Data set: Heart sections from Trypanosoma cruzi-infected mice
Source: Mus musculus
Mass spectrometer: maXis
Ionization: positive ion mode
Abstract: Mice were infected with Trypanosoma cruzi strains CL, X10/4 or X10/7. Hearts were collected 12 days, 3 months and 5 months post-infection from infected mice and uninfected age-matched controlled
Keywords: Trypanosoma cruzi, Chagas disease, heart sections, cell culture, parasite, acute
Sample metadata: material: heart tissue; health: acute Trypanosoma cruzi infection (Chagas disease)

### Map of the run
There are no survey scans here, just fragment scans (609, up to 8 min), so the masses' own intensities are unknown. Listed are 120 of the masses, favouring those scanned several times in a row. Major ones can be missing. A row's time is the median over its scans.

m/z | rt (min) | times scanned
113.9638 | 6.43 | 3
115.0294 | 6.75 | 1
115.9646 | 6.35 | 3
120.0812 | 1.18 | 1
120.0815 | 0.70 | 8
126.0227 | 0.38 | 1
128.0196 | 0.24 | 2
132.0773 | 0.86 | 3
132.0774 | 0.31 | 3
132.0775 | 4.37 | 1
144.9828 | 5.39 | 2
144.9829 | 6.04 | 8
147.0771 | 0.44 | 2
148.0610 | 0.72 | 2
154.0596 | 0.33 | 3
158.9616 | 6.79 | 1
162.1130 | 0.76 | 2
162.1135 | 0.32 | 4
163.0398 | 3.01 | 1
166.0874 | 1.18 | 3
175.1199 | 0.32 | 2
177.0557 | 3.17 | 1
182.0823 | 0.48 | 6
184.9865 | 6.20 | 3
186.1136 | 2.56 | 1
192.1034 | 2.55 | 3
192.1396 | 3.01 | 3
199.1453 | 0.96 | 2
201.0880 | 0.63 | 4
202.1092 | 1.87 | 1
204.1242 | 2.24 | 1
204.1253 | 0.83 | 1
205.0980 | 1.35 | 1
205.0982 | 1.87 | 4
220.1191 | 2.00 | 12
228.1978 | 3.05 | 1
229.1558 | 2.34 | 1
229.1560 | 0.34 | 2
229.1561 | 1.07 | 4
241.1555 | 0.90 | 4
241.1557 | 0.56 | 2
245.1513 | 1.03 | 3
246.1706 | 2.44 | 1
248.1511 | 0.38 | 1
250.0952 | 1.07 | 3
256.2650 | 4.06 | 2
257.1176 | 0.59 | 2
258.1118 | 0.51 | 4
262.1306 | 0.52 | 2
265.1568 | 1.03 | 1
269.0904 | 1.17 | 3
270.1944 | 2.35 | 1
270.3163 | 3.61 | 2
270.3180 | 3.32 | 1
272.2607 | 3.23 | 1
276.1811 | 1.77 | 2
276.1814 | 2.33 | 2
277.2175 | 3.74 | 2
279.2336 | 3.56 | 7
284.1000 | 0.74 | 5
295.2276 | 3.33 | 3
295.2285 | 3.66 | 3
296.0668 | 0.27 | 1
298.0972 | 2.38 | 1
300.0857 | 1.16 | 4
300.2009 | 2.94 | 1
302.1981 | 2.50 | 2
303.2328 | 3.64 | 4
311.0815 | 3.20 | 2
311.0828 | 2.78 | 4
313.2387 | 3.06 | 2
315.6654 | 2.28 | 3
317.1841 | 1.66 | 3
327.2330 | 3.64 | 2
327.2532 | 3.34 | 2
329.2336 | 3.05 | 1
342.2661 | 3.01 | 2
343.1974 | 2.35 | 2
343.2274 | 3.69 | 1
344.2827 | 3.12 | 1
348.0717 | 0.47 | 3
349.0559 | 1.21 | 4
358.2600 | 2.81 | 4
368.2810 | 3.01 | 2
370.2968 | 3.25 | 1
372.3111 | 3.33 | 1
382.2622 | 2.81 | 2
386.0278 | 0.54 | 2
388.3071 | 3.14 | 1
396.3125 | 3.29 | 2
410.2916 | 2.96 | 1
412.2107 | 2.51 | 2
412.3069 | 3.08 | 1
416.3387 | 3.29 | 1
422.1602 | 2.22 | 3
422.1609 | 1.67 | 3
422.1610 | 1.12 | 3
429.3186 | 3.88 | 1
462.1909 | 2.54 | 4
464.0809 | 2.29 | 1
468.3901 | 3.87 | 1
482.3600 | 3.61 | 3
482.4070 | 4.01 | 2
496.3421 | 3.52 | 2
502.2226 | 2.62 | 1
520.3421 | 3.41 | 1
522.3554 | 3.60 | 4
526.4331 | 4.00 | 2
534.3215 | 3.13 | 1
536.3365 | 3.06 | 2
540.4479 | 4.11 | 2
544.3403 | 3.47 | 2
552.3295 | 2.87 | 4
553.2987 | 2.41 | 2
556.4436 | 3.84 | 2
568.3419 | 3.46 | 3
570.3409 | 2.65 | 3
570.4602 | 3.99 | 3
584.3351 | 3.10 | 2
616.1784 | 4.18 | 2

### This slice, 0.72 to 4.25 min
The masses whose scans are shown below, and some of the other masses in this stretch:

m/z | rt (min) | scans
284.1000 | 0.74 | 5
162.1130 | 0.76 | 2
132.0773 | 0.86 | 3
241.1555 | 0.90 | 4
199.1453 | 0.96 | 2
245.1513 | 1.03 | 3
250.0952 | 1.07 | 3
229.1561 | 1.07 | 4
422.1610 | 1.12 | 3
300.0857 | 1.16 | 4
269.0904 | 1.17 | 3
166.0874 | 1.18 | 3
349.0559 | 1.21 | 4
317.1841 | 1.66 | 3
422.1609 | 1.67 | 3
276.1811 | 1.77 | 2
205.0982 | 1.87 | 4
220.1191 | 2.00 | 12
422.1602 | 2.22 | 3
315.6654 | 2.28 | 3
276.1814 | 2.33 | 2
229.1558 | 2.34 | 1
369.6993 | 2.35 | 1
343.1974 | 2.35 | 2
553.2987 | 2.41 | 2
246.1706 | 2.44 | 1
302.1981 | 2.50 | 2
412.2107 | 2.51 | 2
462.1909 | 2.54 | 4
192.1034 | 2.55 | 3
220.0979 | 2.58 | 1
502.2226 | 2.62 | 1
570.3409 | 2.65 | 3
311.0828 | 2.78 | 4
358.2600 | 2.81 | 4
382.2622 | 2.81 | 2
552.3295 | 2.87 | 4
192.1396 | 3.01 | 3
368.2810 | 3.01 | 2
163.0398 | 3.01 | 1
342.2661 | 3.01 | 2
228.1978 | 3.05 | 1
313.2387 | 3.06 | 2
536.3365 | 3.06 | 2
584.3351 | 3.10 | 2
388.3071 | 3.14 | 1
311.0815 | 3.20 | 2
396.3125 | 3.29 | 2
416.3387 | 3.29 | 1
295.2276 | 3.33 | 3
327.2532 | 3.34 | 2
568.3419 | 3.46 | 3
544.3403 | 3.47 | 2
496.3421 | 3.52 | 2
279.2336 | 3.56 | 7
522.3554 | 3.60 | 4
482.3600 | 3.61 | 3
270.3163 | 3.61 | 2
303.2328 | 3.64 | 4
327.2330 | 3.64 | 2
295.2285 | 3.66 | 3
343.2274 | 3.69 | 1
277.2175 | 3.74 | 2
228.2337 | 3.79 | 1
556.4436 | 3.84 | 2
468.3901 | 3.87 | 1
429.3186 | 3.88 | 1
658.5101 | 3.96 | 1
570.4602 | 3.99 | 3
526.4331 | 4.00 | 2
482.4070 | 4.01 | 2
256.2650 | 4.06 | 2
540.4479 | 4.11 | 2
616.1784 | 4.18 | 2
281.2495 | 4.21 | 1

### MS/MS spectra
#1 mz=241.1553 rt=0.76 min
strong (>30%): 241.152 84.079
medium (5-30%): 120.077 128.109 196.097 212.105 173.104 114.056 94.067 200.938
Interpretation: Losses from the precursor: C2H7N to 196.097. Low-mass fragments fit 114.056 C5H8NO2+, 94.067 C6H8N+. Formula: undetermined. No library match.

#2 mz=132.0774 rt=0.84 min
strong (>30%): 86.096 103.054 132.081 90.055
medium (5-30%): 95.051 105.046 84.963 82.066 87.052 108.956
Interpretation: Low-mass fragments fit 90.055 C3H8NO2+, 82.066 C5H8N+. Formula: undetermined. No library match.

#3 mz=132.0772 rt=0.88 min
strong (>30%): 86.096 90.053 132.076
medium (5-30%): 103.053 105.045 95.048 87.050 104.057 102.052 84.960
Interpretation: Composition C4H10N3O2+; not identified further. This scan alone may not settle the call. Much of the strong signal is not assigned to this ion.

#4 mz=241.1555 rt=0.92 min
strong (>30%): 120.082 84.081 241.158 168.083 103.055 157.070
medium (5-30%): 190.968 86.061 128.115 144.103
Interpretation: Low-mass fragments fit 144.103 C7H14NO2+, 120.082 C8H10N+, 103.055 C8H7+, 86.061 C4H8NO+, 84.081 C5H10N+. Formula: undetermined. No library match.

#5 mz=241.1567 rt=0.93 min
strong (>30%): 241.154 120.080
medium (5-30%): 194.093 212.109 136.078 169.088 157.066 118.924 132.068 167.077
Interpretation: Tentative composition C12H21N2O3+. This scan alone may not settle the call.

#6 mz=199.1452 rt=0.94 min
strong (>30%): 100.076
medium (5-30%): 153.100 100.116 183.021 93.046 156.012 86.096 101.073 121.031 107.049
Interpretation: Tentative composition C10H19N2O2+. (p = 0.74).
Peak assignments:
  86.096 = C5H12N+
  93.046 = C5H5N2+
  100.076 = C5H10NO+ (C5H9NO lost)
  107.049 = C7H7O+

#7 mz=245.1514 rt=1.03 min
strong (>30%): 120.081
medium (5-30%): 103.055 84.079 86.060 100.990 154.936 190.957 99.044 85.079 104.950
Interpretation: Tentative composition C11H21N2O4+. The call may need more than this one scan. (p = 0.62).
Structure candidates for C11H20N2O4 [M+H]+, most likely first:
  2-(carbamoylcarbamoyl)-2-ethyl-3-methylhexanoic acid, CCCC(C)C(CC)(C(=O)O)C(=O)NC(N)=O (0.25)
  not listed (0.75)
Peak assignments:
  86.060 = C4H8NO+
  99.044 = C5H7O2+
  103.055 = C8H7+
  120.081 = C8H10N+

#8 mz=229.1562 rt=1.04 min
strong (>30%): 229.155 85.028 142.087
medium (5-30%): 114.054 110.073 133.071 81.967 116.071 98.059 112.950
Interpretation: C11H21N2O3+; most likely C11H20N2O3 as [M+H]+. No structure assigned. (p = 0.75).
Structure candidates for C11H20N2O3 [M+H]+, most likely first:
  N-(3-morpholin-4-ylpropyl)-3-oxobutanamide, CC(=O)CC(=O)NCCCN1CCOCC1 (0.13)
  not listed (0.87)
Peak assignments:
  85.028 = C4H5O2+
  116.071 = C5H10NO2+
  142.087 = C7H12NO2+ (C4H9NO lost)
  229.155 = precursor

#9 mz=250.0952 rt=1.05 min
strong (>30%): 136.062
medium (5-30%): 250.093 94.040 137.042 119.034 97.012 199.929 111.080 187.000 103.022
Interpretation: C10H12N5O3+; most likely C10H11N5O3 as [M+H]+. No structure assigned. This scan alone may not settle the call. (p = 0.78).
Peak assignments:
  94.040 = C4H4N3+
  111.080 = C7H11O+
  136.062 = C5H6N5+
  250.093 = precursor

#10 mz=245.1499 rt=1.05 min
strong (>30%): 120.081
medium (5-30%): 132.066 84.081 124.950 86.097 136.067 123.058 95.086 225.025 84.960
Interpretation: Tentative composition C11H21N2O4+. (p = 0.57).
Peak assignments:
  84.081 = C5H10N+
  86.097 = C5H12N+
  95.086 = C7H11+
  120.081 = C8H10N+
  132.066 = C5H10NO3+

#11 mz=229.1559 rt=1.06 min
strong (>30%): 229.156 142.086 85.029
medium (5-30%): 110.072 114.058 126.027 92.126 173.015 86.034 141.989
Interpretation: Tentative composition C11H21N2O3+. (p = 0.68).
Peak assignments:
  85.029 = C4H5O2+
  142.086 = C7H12NO2+ (C4H9NO lost)
  229.156 = precursor

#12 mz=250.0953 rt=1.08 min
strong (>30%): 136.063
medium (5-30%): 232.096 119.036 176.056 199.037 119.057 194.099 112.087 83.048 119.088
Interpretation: C10H12N5O3+; most likely C10H11N5O3 as [M+H]+. No structure assigned. This scan alone may not settle the call. (p = 0.87).
Peak assignments:
  119.036 = C5H3N4+

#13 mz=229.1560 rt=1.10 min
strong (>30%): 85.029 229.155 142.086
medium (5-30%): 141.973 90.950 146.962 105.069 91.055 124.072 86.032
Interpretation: Tentative composition C11H21N2O3+. (p = 0.55).
Peak assignments:
  85.029 = C4H5O2+
  91.055 = C7H7+
  105.069 = C8H9+
  142.086 = C7H12NO2+ (C4H9NO lost)
  229.155 = precursor

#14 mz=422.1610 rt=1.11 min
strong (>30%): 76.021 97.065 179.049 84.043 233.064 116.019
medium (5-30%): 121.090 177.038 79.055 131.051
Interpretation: C16H28N3O8S+; most likely C16H27N3O8S as [M+H]+. No structure assigned. This scan alone may not settle the call. (p = 0.70).
Peak assignments:
  76.021 = C2H6NS+
  79.055 = C6H7+
  97.065 = C6H9O+
  177.038 = C10H9OS+
  233.064 = C13H13O2S+

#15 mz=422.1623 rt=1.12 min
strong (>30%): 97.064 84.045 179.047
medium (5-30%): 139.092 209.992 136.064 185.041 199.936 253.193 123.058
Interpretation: Tentative composition C16H28N3O8S+. This scan alone may not settle the call. (p = 0.68).
Peak assignments:
  84.045 = C4H6NO+
  136.064 = C7H8N2O+•
  185.041 = C3H9N2O7+
  253.193 = C14H25N2O2+

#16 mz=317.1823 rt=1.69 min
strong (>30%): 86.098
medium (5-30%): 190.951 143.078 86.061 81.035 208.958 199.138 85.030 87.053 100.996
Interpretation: Tentative composition C13H25N4O5+. The call may need more than this one scan.

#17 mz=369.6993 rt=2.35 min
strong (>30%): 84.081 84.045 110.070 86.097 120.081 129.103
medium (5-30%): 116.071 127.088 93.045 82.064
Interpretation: Low-mass fragments fit 129.103 C6H13N2O+, 127.088 C6H11N2O+, 120.081 C8H10N+, 116.071 C5H10NO2+, 93.045 C5H5N2+, 86.097 C5H12N+, 84.081 C5H10N+, 84.045 C4H6NO+. Formula: undetermined. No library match.

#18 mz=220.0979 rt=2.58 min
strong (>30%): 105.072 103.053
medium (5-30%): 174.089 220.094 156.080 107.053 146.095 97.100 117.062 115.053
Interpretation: Tentative composition C12H14NO3+. This scan alone may not settle the call. Much of the strong signal is not assigned to this ion.

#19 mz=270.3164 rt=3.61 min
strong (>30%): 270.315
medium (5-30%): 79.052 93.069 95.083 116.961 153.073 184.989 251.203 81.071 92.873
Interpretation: Tentative composition C18H40N+. Much of the strong signal is not assigned to this ion.

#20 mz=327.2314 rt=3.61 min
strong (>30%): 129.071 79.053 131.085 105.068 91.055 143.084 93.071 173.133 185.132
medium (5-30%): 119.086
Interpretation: Tentative composition C20H32NaO2+. (p = 0.66).
Structure candidates for C20H32O2 [M+Na]+, most likely first:
  Methandriol, CC12CCC(O)CC1=CCC1C2CCC2(C)C1CCC2(C)O (0.10)
  Sandaracopimaradienediol, C=CC1(C)C=C2CCC3C(C)(CO)C(O)CCC3(C)C2CC1 (0.04)
  not listed (0.86)
Peak assignments:
  91.055 = C7H7+
  119.086 = C9H11+
  129.071 = C10H9+
  173.133 = C13H17+
  185.132 = C14H17+

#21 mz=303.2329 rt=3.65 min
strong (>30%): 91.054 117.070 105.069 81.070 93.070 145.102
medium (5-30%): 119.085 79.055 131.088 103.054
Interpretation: Composition C20H31O2+; not identified further. This scan alone may not settle the call. (p = 0.98).
Structure candidates for C20H30O2 [M+H]+, most likely first:
  Methyl-1-testosterone, CC12C=CC(=O)CC1CCC1C2CCC2(C)C1CCC2(C)O (0.06)
  CC12CCC3C(CCC4CC(=O)C5CC5C43C)C1CCC2O (0.03)
  Stenbolone, CC1=CC2(C)C(CCC3C2CCC2(C)C(O)CCC32)CC1=O (0.03)
  not listed (0.88)
Peak assignments:
  79.055 = C6H7+
  81.070 = C6H9+
  91.054 = C7H7+
  93.070 = C7H9+
  103.054 = C8H7+
  117.070 = C9H9+
  145.102 = C11H13+

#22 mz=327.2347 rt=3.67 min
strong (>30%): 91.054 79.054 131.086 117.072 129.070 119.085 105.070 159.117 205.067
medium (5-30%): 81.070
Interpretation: Tentative composition C22H31O2+. (p = 0.57).
Peak assignments:
  79.054 = C6H7+
  81.070 = C6H9+
  91.054 = C7H7+
  105.070 = C8H9+
  129.070 = C10H9+
  131.086 = C10H11+
  159.117 = C12H15+

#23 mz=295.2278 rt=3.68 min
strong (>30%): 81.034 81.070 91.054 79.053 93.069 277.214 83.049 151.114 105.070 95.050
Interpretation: Composition C18H31O3+; not identified further. This scan alone may not settle the call. (p = 0.97).
Peak assignments:
  81.034 = C5H5O+
  81.070 = C6H9+
  83.049 = C5H7O+
  91.054 = C7H7+
  93.069 = C7H9+
  95.050 = C6H7O+
  105.070 = C8H9+

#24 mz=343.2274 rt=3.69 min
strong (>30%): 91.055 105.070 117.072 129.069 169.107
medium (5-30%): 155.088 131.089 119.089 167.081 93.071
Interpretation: Composition C22H31O3+; not identified further. This scan alone may not settle the call. Much of the strong signal is not assigned to this ion.

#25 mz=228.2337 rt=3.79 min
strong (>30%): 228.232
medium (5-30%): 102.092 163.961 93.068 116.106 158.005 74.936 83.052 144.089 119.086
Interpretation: C14H30NO+; most likely C14H29NO as [M+H]+. No structure assigned.

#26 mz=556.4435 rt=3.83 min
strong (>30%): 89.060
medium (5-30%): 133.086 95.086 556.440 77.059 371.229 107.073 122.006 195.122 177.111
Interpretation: Tentative composition C28H62NO9+. (p = 0.68).
Structure candidates for C28H58O9 [M+NH4]+, most likely first:
  Octaethylene glycol monododecyl ether, CCCCCCCCCCCCOCCOCCOCCOCCOCCOCCOCCOCCO (0.46)
  not listed (0.54)
Peak assignments:
  89.060 = C4H9O2+
  95.086 = C7H11+
  133.086 = C6H13O3+
  371.229 = C16H35O9+
  556.440 = precursor

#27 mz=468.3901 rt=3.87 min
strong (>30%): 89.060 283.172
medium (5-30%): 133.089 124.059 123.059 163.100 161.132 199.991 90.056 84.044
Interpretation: Low-mass fragments fit 90.056 C3H8NO2+, 89.060 C4H9O2+. Formula: undetermined. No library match.

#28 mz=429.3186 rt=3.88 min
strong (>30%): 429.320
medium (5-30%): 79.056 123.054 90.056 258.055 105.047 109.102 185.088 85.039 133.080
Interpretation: Tentative composition C22H46NaO6+. Another ion of the same compound would help confirm this.

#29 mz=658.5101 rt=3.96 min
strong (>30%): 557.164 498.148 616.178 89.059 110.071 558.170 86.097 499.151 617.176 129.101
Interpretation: Low-mass fragments fit 89.059 C4H9O2+, 86.097 C5H12N+. Formula: undetermined. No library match.

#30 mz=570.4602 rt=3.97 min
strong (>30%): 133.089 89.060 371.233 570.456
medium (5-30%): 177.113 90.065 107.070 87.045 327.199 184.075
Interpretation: Tentative composition C29H64NO9+. (p = 0.56).
Peak assignments:
  87.045 = C4H7O2+
  89.060 = C4H9O2+
  107.070 = C4H11O3+
  177.113 = C8H17O4+
  570.456 = precursor

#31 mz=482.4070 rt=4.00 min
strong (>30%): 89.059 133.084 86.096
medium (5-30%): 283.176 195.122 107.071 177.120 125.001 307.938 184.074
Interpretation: Tentative composition C25H56NO7+. The call may need more than this one scan. (p = 0.80).
Peak assignments:
  107.071 = C4H11O3+
  195.122 = C8H19O5+
  283.176 = C12H27O7+

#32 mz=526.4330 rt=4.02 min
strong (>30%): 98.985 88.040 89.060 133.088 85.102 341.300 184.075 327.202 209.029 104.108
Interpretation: Low-mass fragments fit 104.108 C5H14NO+, 89.060 C4H9O2+, 88.040 C3H6NO2+, 85.102 C6H13+. Formula: undetermined. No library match.

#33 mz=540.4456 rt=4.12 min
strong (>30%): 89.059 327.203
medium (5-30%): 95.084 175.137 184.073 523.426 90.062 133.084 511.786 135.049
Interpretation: Tentative composition C28H62NO8+. This scan alone may not settle the call. (p = 0.72).
Structure candidates for C28H58O8 [M+NH4]+, most likely first:
  CCCCCCCCCCCCCCOCCOCCOCCOCCOCCOCCOCCO (0.25)
  not listed (0.75)
Peak assignments:
  175.137 = C12H17N+•
  327.203 = C14H31O8+
  523.426 = C28H59O8+ (NH3 lost)

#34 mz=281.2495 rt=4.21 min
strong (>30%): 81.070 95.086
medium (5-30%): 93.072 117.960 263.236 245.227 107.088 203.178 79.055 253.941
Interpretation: C18H33O2+; most likely C18H32O2 as [M+H]+. No structure assigned. (p = 0.82).
Peak assignments:
  79.055 = C6H7+
  81.070 = C6H9+
  95.086 = C7H11+
  245.227 = C18H29+ (2 H2O lost)
  263.236 = C18H31O+ (H2O lost)

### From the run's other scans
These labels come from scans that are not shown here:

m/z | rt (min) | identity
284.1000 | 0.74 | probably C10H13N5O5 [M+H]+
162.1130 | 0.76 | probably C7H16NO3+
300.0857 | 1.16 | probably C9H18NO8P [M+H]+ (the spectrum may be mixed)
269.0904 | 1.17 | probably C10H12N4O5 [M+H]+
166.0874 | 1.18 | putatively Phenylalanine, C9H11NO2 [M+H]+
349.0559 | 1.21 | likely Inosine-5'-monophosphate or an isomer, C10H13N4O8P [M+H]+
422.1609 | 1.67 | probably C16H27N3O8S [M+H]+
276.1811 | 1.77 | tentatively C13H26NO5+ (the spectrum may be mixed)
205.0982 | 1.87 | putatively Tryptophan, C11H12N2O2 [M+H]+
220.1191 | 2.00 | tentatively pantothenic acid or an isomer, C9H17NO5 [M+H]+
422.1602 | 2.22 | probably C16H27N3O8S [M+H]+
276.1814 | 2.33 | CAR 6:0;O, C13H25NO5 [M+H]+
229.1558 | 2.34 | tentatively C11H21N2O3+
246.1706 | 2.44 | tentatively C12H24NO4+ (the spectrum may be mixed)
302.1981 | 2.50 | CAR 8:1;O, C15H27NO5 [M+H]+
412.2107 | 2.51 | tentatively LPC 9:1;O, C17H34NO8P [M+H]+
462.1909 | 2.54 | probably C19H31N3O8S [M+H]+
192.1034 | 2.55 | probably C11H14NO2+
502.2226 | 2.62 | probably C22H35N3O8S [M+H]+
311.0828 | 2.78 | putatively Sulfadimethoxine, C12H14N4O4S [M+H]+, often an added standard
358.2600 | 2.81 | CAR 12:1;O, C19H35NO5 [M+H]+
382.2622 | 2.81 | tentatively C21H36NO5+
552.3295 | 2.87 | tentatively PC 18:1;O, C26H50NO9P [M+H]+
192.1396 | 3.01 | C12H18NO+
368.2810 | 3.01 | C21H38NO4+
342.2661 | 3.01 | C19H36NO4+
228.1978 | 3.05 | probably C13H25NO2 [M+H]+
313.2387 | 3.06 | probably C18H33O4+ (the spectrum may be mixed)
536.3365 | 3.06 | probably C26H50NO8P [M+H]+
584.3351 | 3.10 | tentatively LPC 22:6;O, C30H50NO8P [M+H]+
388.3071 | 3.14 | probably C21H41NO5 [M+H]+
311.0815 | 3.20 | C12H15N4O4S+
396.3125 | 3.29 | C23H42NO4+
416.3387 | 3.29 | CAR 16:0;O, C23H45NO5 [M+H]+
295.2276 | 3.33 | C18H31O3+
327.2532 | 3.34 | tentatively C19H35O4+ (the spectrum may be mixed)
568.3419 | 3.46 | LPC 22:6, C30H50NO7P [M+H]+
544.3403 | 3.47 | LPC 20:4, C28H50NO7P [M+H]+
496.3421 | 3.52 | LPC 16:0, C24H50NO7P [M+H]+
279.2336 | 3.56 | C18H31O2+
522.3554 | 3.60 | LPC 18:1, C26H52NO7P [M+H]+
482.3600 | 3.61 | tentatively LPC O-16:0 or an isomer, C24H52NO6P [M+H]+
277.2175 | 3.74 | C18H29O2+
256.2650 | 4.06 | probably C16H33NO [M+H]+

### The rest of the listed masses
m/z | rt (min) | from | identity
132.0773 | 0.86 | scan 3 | probably C4H10N3O2+ (the spectrum may be mixed)
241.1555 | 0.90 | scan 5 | tentatively C12H21N2O3+
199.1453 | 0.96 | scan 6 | tentatively C10H19N2O2+
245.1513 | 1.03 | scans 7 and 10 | tentatively C11H21N2O4+
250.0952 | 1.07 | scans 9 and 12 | probably C10H11N5O3 [M+H]+
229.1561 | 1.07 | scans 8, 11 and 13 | probably C11H20N2O3 [M+H]+
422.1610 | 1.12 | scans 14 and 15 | probably C16H27N3O8S [M+H]+
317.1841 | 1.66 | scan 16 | tentatively C13H25N4O5+
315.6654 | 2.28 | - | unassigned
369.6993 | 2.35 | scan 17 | unassigned
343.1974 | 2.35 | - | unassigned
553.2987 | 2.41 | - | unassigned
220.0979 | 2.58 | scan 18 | tentatively C12H14NO3+ (the spectrum may be mixed)
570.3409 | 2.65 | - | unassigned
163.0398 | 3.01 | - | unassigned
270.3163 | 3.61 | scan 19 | tentatively C18H40N+ (the spectrum may be mixed)
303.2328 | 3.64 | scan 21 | probably C20H31O2+
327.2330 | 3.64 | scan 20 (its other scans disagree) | tentatively C20H32NaO2+
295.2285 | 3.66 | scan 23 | probably C18H31O3+
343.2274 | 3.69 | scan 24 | probably C22H31O3+ (the spectrum may be mixed)
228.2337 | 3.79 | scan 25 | probably C14H29NO [M+H]+
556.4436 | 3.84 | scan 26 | tentatively C28H62NO9+
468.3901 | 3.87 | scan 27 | unassigned
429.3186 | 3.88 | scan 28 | tentatively C22H46NaO6+
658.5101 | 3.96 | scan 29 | unassigned
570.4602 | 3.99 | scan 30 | tentatively C29H64NO9+
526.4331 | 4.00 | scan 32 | unassigned
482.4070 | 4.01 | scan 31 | tentatively C25H56NO7+
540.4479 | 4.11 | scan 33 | tentatively C28H62NO8+
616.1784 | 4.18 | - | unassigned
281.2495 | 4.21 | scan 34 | probably C18H32O2 [M+H]+